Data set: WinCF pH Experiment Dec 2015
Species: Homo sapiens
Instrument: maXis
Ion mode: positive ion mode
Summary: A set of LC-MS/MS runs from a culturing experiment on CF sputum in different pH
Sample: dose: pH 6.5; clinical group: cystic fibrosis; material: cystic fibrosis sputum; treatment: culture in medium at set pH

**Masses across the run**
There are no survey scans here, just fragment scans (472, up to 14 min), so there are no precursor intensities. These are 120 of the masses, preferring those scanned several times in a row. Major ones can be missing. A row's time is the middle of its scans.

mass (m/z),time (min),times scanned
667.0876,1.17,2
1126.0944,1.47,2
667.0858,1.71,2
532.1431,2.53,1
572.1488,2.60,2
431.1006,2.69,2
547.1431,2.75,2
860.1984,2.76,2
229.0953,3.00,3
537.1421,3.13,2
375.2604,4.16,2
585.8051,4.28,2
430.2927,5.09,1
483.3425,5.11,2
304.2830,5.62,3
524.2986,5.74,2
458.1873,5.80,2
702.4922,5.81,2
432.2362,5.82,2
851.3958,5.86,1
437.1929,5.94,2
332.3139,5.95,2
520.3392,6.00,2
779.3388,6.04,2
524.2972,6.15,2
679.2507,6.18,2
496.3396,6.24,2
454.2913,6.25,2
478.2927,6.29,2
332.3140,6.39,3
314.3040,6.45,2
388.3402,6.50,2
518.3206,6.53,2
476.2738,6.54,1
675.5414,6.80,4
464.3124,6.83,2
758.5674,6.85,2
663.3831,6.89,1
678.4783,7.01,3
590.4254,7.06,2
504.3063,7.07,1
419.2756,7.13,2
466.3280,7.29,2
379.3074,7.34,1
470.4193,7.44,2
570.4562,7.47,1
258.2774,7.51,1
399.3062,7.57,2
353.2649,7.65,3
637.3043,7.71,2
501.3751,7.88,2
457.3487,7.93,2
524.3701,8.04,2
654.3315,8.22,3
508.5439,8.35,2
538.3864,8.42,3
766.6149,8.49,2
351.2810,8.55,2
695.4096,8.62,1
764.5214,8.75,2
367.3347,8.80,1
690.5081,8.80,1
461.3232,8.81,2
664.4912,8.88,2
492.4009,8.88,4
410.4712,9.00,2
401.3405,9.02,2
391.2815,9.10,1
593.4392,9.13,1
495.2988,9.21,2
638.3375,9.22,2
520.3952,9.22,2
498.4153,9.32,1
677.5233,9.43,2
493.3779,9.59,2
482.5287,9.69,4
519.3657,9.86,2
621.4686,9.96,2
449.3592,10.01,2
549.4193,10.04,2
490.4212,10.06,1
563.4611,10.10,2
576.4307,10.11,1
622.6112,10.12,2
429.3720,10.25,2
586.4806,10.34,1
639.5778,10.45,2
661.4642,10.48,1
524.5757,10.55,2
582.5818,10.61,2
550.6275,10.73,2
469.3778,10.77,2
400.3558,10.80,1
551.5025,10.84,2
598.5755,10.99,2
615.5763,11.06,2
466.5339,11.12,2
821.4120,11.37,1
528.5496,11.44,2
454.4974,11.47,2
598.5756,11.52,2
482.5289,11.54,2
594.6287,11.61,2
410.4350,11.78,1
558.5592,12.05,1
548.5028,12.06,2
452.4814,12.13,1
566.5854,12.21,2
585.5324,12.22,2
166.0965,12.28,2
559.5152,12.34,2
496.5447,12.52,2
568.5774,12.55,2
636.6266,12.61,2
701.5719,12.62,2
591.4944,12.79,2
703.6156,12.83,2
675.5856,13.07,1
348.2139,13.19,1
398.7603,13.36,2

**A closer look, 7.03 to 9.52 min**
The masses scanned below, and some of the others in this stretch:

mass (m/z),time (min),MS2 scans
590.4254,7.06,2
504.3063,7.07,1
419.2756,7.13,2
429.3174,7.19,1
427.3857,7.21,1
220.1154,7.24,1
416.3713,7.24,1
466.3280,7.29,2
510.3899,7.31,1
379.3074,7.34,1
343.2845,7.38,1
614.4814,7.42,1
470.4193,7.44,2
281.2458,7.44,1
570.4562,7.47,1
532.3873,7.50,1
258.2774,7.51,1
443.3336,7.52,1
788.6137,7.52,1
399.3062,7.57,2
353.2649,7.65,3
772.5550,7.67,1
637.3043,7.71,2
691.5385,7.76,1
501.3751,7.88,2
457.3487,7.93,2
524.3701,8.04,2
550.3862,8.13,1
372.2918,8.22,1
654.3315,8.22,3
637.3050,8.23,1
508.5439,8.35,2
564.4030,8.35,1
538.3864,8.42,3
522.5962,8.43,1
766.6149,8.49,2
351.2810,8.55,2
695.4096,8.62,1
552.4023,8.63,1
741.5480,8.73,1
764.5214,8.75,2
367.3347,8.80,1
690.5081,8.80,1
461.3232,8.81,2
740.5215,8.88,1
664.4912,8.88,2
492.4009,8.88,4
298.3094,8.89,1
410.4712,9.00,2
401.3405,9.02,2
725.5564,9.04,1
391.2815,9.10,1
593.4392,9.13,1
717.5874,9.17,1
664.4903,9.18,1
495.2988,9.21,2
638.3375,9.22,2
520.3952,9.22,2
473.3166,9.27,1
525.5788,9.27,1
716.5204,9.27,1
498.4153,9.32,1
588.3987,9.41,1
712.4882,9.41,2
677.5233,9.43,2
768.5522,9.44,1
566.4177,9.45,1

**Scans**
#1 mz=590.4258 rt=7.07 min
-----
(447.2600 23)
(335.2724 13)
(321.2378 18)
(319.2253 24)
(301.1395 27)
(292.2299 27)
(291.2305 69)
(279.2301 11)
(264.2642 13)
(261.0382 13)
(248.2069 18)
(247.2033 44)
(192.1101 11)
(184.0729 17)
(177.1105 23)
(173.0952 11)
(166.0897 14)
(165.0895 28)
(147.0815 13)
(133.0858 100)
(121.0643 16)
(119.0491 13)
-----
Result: Tentatively CCCCCCCCCc1ccc(OCCOCCOCCOCCOCCOCCOCCOCCO)cc1 (C31H56O9, [M+NH4]+). This scan alone may not settle the call. Confidence 0.62.
Candidates for C31H56O9 [M+NH4]+, with the chance of each: CCCCCCCCCc1ccc(OCCOCCOCCOCCOCCOCCOCCOCCO)cc1 62%; something else 38%
Peak assignments: 447.2600 C22H39O9+ (C9H21N lost); 319.2253 C20H31O3+; 291.2305 C19H31O2+; 279.2301 C18H31O2+; 247.2033 C17H27O+; 173.0952 C12H13O+; 165.0895 C10H13O2+; 121.0643 C8H9O+; 119.0491 C8H7O+

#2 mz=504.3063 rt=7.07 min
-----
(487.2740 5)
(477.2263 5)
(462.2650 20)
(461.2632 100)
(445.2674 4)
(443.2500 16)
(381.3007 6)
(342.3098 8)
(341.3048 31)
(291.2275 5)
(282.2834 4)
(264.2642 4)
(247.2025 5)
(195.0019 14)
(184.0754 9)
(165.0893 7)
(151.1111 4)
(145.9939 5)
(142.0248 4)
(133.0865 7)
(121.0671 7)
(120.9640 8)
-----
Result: [M+Na]+ of C23H48NO7P. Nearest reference: LPE 18:0; the fit is partial.
Peak assignments: 461.2632 C21H43NaO7P+ (C2H5N lost); 443.2500 C21H41NaO6P+ (C2H7NO lost); 341.3048 C21H41O3+ (C2H7NNaO4P lost); 195.0019 C3H9NaO6P+

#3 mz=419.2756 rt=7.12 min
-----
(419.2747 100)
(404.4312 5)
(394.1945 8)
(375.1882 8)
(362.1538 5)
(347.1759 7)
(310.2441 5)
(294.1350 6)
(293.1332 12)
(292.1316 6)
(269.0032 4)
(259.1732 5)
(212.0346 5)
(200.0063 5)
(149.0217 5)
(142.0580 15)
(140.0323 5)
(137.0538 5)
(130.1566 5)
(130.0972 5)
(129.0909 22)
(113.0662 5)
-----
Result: Best ion formula, uncertain: C25H39O5+. This scan alone may not settle the call.

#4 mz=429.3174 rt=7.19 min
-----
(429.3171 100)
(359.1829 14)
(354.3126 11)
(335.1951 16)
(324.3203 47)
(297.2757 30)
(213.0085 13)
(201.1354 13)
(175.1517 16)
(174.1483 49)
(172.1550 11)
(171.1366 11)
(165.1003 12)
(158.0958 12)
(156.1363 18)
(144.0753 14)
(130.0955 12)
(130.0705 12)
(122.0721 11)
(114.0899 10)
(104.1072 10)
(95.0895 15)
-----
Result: Precursor loses C5H8O4 to 297.2757. Small ions: 158.0958 C11H12N+, 144.0753 C5H10N3O2+, 104.1072 C5H14NO+. Possible markers: 104.1072 (choline). No confident formula. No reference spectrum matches.

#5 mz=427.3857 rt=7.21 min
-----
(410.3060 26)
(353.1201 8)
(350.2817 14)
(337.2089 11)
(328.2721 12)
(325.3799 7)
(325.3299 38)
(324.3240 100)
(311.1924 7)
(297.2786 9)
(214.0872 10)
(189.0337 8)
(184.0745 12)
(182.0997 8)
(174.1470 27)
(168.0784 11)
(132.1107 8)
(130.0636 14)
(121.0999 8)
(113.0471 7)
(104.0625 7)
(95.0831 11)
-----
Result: Best ion formula, uncertain: C25H51N2O3+. Confidence 0.58.
Candidates for C25H50N2O3 [M+H]+, with the chance of each: carboxymethyl-dimethyl-[3-(octadecanoylamino)propyl]azanium, CCCCCCCCCCCCCCCCCC(=O)NCCC[N+](C)(C)CC(=O)[O-] 44%; something else 56%
Peak assignments: 325.3799 C23H49+ (C2H2N2O3 lost); 324.3240 C21H42NO+ (C4H9NO2 lost); 297.2786 C19H37O2+ (C6H14N2O lost); 174.1470 C9H20NO2+; 168.0784 C9H12O3+•; 130.0636 C9H8N+; 121.0999 C9H13+

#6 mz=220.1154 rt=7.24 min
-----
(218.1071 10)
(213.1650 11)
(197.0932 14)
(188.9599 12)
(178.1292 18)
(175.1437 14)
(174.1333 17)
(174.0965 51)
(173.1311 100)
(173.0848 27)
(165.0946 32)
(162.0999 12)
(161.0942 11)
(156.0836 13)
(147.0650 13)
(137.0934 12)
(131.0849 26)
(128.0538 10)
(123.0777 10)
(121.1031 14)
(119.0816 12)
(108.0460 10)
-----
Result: Small ions: 131.0849 C10H11+. No confident formula. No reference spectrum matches.

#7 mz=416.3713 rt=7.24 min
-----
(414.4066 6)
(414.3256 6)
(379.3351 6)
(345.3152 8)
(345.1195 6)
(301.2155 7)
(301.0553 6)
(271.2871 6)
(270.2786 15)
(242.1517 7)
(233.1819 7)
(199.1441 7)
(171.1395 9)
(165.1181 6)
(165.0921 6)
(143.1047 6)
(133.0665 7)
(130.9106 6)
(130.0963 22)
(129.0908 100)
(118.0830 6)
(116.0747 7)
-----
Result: Best ion formula, uncertain: C24H50NO4+. Confidence 0.87. Class: Fatty Acyls.
Candidates for C24H46O4 [M+NH4]+, with the chance of each: Dilauroyl peroxide, CCCCCCCCCCCC(=O)OOC(=O)CCCCCCCCCCC 32%; Dimethyl docosanedioate, COC(=O)CCCCCCCCCCCCCCCCCCCCC(=O)OC 4%; something else 64%
Peak assignments: 345.3152 C24H41O+; 270.2786 C17H36NO+ (C7H14O3 lost); 129.0908 C7H13O2+

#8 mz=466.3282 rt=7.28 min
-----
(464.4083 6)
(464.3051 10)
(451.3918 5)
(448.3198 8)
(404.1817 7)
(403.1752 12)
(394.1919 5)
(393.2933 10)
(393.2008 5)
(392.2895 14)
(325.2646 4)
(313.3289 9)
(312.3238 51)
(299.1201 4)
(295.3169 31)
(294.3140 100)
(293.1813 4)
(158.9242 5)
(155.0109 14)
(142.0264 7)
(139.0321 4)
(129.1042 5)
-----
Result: A weak lead: LPE O-18:1, C23H48NO6P, [M+H]+. Confidence 0.65.
Peak assignments: 448.3198 C23H47NO5P+ (H2O lost); 392.2895 C20H43NO4P+ (C3H6O2 lost); 312.3238 C20H42NO+ (C3H7O5P lost); 294.3140 C20H40N+ (C3H9O6P lost); 155.0109 C3H8O5P+; 142.0264 C2H9NO4P+

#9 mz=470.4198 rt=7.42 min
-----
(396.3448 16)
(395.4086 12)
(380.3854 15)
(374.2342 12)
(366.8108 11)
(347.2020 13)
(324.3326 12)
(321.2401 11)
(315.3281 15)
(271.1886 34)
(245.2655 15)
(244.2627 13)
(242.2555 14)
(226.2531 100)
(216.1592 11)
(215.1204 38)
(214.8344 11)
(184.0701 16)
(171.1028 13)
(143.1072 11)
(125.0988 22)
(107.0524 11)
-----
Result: Best ion formula, uncertain: C28H56NO4+. This scan alone may not settle the call.

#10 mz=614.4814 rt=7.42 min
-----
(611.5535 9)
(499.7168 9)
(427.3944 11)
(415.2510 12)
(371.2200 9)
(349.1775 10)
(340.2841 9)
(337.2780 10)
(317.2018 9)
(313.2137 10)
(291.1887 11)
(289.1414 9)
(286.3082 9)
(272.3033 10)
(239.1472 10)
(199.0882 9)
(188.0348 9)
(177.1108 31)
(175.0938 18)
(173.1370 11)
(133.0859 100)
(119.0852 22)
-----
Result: C31H68NO10+; most likely C31H64O10 as [M+NH4]+. No structure assigned. Confidence 0.75.
Candidates for C31H64O10 [M+NH4]+, with the chance of each: CCCCCCCCCCCCCOCCOCCOCCOCCOCCOCCOCCOCCOCCO 20%; COCCCCCCC(OC)C(CCCCCCCCOCCOCCOCCOCCOCCOCCO)OC 3%; CC(C)CCCCCCCCCCOCCOCCOCCOCCOCCOCCOCCOCCOCCO 3%; something else 74%
Peak assignments: 415.2510 C18H39O10+ (C13H29N lost); 313.2137 C21H29O2+; 286.3082 C18H40NO+; 239.1472 C10H23O6+; 177.1108 C8H17O4+; 133.0859 C6H13O3+; 119.0852 C9H11+

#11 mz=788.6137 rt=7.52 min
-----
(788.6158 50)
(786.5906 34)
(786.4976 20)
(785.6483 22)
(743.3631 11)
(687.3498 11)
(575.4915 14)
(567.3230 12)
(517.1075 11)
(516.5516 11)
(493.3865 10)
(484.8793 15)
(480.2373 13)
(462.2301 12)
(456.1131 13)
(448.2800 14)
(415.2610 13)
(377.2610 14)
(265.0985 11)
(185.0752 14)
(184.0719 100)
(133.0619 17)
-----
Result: phosphatidylcholine; PC 36:1; C44H86NO8P; [M+H]+.
Peak assignments: 788.6158 precursor; 575.4915 C36H65NO4+•; 516.5516 C36H70N+; 493.3865 C30H53O5+; 448.2800 C22H43NO6P+; 184.0719 C5H15NO4P+

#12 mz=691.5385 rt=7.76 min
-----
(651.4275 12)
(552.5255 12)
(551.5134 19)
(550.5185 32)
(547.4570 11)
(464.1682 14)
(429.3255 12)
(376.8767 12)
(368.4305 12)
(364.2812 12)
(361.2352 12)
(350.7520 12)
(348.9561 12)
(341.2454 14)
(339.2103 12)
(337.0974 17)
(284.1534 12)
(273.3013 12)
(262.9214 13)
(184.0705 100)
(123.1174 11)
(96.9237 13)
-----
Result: Precursor loses C2H8NO4P to 550.5185. Small ions: 123.1174 C9H15+. No confident formula. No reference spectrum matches.

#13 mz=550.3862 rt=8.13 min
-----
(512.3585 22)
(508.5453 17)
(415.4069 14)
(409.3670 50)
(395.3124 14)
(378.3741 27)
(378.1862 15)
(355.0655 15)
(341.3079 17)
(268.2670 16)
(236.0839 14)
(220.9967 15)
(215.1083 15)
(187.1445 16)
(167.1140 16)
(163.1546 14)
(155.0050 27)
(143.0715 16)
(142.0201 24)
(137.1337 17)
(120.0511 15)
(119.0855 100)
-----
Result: LPE 23:1, C28H56NO7P, [M+H]+; lysophosphatidylethanolamine by its class-specific fragments.
Peak assignments: 409.3670 C26H49O3+ (C2H8NO4P lost); 395.3124 C24H43O4+; 378.3741 C25H48NO+ (C3H9O6P lost); 143.0715 C10H9N+•; 119.0855 C9H11+

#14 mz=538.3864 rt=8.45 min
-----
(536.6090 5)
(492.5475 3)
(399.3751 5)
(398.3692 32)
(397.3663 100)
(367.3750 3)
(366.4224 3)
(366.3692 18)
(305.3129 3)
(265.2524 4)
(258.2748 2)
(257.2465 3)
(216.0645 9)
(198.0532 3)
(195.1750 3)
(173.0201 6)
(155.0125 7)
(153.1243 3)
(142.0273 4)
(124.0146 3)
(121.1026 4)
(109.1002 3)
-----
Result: Fragments are those of a lysophosphatidylethanolamine. Mass fits LPE 22:0, C27H56NO7P, as [M+H]+.
Peak assignments: 397.3663 C25H49O3+ (C2H8NO4P lost); 366.3692 C24H48NO+ (C3H9O6P lost); 173.0201 C3H10O6P+

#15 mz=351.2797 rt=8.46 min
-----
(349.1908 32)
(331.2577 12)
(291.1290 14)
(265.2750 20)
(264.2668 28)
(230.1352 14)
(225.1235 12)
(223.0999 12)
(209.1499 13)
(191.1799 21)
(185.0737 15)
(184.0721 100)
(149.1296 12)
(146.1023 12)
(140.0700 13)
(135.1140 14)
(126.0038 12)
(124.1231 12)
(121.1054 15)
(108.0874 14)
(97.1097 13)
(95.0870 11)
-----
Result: No confident formula. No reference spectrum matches.

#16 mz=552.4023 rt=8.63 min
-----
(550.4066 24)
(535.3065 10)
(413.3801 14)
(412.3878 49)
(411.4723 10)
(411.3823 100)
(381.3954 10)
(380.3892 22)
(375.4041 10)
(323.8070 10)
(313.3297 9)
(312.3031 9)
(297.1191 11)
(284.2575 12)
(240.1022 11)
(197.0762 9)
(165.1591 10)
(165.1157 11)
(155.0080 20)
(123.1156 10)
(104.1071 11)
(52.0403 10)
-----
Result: lysophosphatidylethanolamine; LPE 23:0; C28H58NO7P; [M+H]+.
Peak assignments: 411.3823 C26H51O3+ (C2H8NO4P lost); 380.3892 C25H50NO+ (C3H9O6P lost); 284.2575 C17H34NO2+; 123.1156 C9H15+

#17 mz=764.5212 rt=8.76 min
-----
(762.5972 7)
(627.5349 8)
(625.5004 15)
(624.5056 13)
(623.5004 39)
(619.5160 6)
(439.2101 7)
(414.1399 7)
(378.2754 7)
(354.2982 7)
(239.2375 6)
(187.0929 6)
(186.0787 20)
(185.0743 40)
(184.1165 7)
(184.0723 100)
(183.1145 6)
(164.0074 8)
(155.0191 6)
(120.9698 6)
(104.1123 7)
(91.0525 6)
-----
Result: Best ion formula, uncertain: C43H75NO8P+. Confidence 0.75.
Peak assignments: 627.5349 C41H71O4+ (C2H4NO4P lost); 623.5004 C41H67O4+ (C2H8NO4P lost); 354.2982 C21H40NO3+; 239.2375 C16H31O+; 184.0723 C5H15NO4P+; 183.1145 C7H20O3P+

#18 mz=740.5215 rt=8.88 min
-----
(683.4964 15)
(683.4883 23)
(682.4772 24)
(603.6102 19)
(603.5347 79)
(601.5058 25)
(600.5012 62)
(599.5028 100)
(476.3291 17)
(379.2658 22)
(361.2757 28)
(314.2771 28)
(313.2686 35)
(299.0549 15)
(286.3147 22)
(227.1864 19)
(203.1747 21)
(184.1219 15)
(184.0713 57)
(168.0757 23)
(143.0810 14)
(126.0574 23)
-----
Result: The ion is C41H75NO8P+. Confidence 0.94.
Peak assignments: 683.4964 C39H72O7P+ (C2H3NO lost); 683.4883 C38H70NO7P+•; 682.4772 C38H69NO7P+ (C3H6O lost); 603.5347 C39H71O4+ (C2H4NO4P lost); 599.5028 C39H67O4+ (C2H8NO4P lost); 476.3291 C28H47NO3P+; 361.2757 C26H35N+•; 184.0713 C5H15NO4P+

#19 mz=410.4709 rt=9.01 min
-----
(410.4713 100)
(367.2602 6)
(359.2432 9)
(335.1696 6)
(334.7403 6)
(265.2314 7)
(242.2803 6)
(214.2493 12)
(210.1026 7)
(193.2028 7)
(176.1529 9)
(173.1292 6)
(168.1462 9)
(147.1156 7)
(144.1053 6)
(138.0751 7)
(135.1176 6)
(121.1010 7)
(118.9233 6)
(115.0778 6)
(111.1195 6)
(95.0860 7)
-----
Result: Best ion formula, uncertain: C28H60N+. This scan alone may not settle the call.

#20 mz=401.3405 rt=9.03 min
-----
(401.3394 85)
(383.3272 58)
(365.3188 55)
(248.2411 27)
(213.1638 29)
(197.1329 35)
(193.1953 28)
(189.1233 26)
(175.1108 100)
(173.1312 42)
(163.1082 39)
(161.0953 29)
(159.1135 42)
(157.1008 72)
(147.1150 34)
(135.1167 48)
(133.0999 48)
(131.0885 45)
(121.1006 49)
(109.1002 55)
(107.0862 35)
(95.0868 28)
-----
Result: [M+H]+ of C27H44O2; a weak lead is 7-Oxocholesterol, CC(C)CCCC(C)C1CCC2C3C(=O)C=C4CC(O)CCC4(C)C3CCC12C or something close to it. Confidence 0.56.
Candidates for C27H44O2 [M+H]+, with the chance of each: 7-Oxocholesterol, CC(C)CCCC(C)C1CCC2C3C(=O)C=C4CC(O)CCC4(C)C3CCC12C 18%; CC1=C(C=CC2=CCCC3(C)C2CCC3C(C)CCCC(C)C)CC(O)CC1O 13%; CC(C)CCCC(C)C1CC(O)C2C3CC=C4CC(=O)CCC4(C)C3CCC12C 9%; CC(C)CCCC(C)C1CCC2C3C(O)CC4=CCC(=O)CC4(C)C3CCC12C 6%; something else 54%
Peak assignments: 401.3394 precursor; 383.3272 C27H43O+ (H2O lost); 365.3188 C27H41+ (2 H2O lost); 213.1638 C16H21+ (C11H24O2 lost); 197.1329 C15H17+; 193.1953 C14H25+; 175.1108 C12H15O+; 173.1312 C13H17+; 161.0953 C11H13O+; 157.1008 C12H13+; 135.1167 C10H15+; 133.0999 C10H13+; 121.1006 C9H13+; 109.1002 C8H13+; 107.0862 C8H11+

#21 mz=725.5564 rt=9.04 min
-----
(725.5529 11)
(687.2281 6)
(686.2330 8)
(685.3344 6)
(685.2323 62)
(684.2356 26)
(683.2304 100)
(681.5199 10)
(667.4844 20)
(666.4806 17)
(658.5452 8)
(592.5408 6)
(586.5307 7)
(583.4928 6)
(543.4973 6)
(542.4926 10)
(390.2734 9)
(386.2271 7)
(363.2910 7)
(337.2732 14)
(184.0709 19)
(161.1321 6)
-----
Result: Best ion formula, uncertain: C41H78N2O6P+. This scan alone may not settle the call. Some main peaks are unassigned, so the spectrum may be mixed.

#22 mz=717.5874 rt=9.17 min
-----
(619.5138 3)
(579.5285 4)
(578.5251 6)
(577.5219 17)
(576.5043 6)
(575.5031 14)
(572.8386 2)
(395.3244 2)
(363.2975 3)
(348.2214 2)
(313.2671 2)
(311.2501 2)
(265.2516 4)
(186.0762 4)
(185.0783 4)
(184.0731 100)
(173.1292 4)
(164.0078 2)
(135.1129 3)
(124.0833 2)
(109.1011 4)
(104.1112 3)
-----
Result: SM 35:1;O2, C40H81N2O6P, [M+H]+; sphingomyelin by its class-specific fragments.
Peak assignments: 265.2516 C18H33O+; 184.0731 C5H15NO4P+; 109.1011 C8H13+

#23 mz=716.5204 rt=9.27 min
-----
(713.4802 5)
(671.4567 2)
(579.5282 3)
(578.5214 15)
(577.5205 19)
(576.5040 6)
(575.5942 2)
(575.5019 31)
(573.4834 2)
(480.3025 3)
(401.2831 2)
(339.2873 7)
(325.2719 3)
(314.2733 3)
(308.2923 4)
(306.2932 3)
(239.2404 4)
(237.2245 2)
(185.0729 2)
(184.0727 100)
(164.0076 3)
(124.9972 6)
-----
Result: The ion is C39H75NO8P+. Confidence 1.00. Class: Glycerophospholipids.
Peak assignments: 577.5205 C37H69O4+ (C2H6NO4P lost); 575.5019 C37H67O4+ (C2H8NO4P lost); 339.2873 C21H39O3+; 184.0727 C5H15NO4P+

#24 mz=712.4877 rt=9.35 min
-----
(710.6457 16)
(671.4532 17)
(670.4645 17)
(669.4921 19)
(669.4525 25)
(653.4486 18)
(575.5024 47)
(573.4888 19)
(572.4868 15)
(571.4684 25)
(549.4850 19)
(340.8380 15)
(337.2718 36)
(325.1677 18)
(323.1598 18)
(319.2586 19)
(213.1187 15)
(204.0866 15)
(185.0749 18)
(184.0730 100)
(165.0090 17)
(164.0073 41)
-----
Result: Best ion formula, uncertain: C39H71NO8P+. Confidence 0.58.
Peak assignments: 671.4532 C36H66NO8P+•; 653.4486 C37H66O7P+ (C2H5NO lost); 575.5024 C37H67O4+ (C2H4NO4P lost); 573.4888 C37H65O4+ (C2H6NO4P lost); 571.4684 C37H63O4+ (C2H8NO4P lost); 549.4850 C35H65O4+ (C4H6NO4P lost); 337.2718 C21H37O3+; 325.1677 C20H23NO3+•; 323.1598 C14H28O6P+; 204.0866 C8H14NO5+; 184.0730 C5H15NO4P+

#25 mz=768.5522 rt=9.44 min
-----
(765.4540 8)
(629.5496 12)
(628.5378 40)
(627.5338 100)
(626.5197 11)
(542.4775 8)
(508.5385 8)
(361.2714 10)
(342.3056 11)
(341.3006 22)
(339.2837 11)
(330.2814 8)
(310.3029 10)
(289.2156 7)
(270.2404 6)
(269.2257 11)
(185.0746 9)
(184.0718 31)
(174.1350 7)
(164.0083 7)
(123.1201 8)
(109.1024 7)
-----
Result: The ion is C43H79NO8P+. Confidence 0.98. Class: Glycerophospholipids.
Peak assignments: 629.5496 C41H73O4+ (C2H6NO4P lost); 627.5338 C41H71O4+ (C2H8NO4P lost); 542.4775 C32H64NO5+; 361.2714 C23H37O3+; 289.2156 C19H29O2+; 270.2404 C16H32NO2+; 269.2257 C20H29+; 184.0718 C5H15NO4P+

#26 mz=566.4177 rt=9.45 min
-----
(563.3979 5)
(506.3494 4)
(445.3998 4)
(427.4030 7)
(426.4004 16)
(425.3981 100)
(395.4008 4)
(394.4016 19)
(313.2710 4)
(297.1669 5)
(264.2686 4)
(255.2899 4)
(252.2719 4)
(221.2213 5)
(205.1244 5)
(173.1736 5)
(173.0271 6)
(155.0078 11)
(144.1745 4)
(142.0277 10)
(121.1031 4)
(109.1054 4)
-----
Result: [M+H]+ of LPE 24:0, C29H60NO7P (rule-based lipid annotation). The spectrum gives chain length, not branching or attachment site.
Peak assignments: 425.3981 C27H53O3+ (C2H8NO4P lost); 394.4016 C26H52NO+ (C3H9O6P lost); 264.2686 C18H34N+; 144.1745 C9H22N+

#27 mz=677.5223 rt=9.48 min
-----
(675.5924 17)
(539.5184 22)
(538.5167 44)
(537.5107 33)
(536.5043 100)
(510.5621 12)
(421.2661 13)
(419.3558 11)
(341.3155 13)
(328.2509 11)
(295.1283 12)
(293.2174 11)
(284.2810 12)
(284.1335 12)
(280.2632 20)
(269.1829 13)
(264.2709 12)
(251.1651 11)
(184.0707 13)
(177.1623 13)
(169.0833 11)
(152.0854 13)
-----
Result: Precursor loses C2H8NO4P to 536.5043. No confident formula. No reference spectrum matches.

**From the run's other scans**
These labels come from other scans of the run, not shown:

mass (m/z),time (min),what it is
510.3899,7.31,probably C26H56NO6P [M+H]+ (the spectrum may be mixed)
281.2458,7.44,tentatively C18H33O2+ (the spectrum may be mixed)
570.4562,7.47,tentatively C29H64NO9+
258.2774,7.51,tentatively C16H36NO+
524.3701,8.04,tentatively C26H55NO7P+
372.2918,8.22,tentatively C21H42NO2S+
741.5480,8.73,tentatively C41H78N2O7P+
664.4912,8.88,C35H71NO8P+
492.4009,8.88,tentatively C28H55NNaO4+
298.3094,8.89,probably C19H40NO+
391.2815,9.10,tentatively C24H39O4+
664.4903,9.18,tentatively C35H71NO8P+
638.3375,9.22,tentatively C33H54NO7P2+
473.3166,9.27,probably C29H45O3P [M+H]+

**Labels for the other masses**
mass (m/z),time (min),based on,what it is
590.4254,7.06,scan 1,"tentatively CCCCCCCCCc1ccc(OCCOCCOCCOCCOCCOCCOCCOCCO)cc1, C31H56O9 [M+NH4]+, usually a lab contaminant"
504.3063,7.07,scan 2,"tentatively LPE 18:0 or an isomer, C23H48NO7P [M+Na]+"
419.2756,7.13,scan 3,tentatively C25H39O5+
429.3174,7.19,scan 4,not assigned
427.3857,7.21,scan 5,tentatively C25H51N2O3+
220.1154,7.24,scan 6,not assigned
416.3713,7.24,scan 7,tentatively C24H50NO4+
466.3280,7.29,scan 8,"tentatively LPE O-18:1, C23H48NO6P [M+H]+"
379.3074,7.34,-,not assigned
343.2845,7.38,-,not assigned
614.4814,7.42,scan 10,probably C31H64O10 [M+NH4]+
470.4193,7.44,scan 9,tentatively C28H56NO4+
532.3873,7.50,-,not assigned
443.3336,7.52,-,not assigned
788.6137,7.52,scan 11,"PC 36:1, C44H86NO8P [M+H]+"
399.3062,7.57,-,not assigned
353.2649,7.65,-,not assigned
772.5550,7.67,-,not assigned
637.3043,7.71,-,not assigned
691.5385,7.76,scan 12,not assigned
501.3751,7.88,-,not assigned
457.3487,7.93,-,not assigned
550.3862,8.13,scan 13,"LPE 23:1, C28H56NO7P [M+H]+"
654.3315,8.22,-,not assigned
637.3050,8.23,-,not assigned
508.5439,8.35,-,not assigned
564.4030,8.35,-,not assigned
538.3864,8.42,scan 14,"LPE 22:0, C27H56NO7P [M+H]+"
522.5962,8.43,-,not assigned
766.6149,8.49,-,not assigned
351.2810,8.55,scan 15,not assigned
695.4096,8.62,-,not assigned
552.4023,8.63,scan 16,"LPE 23:0, C28H58NO7P [M+H]+"
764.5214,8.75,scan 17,tentatively C43H75NO8P+
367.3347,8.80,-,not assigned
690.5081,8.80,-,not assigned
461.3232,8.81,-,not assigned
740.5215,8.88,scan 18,C41H75NO8P+
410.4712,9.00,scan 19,tentatively C28H60N+
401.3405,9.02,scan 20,"tentatively 7-Oxocholesterol or an isomer, C27H44O2 [M+H]+"
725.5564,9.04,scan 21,tentatively C41H78N2O6P+ (the spectrum may be mixed)
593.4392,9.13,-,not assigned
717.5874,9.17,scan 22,"SM 35:1;O2, C40H81N2O6P [M+H]+"
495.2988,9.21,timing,probably [M+Na]+ of the molecule that gives 473.3166 (C29H45O3P)
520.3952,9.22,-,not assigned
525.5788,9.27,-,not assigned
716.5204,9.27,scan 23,C39H75NO8P+
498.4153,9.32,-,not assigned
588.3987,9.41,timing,probably [M+Na]+ of the molecule that gives 566.4177 (LPE 24:0)
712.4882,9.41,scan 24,tentatively C39H71NO8P+
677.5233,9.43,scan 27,not assigned
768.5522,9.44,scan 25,C43H79NO8P+
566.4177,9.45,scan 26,"LPE 24:0, C29H60NO7P [M+H]+"

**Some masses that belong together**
- At 9.27 min, 2 masses probably come from one molecule, C29H45O3P: 473.3166 [M+H]+ and 495.2988 [M+Na]+.
- At 9.45 min, 2 masses probably come from one molecule, LPE 24:0 (C29H60NO7P): 566.4177 [M+H]+ and 588.3987 [M+Na]+.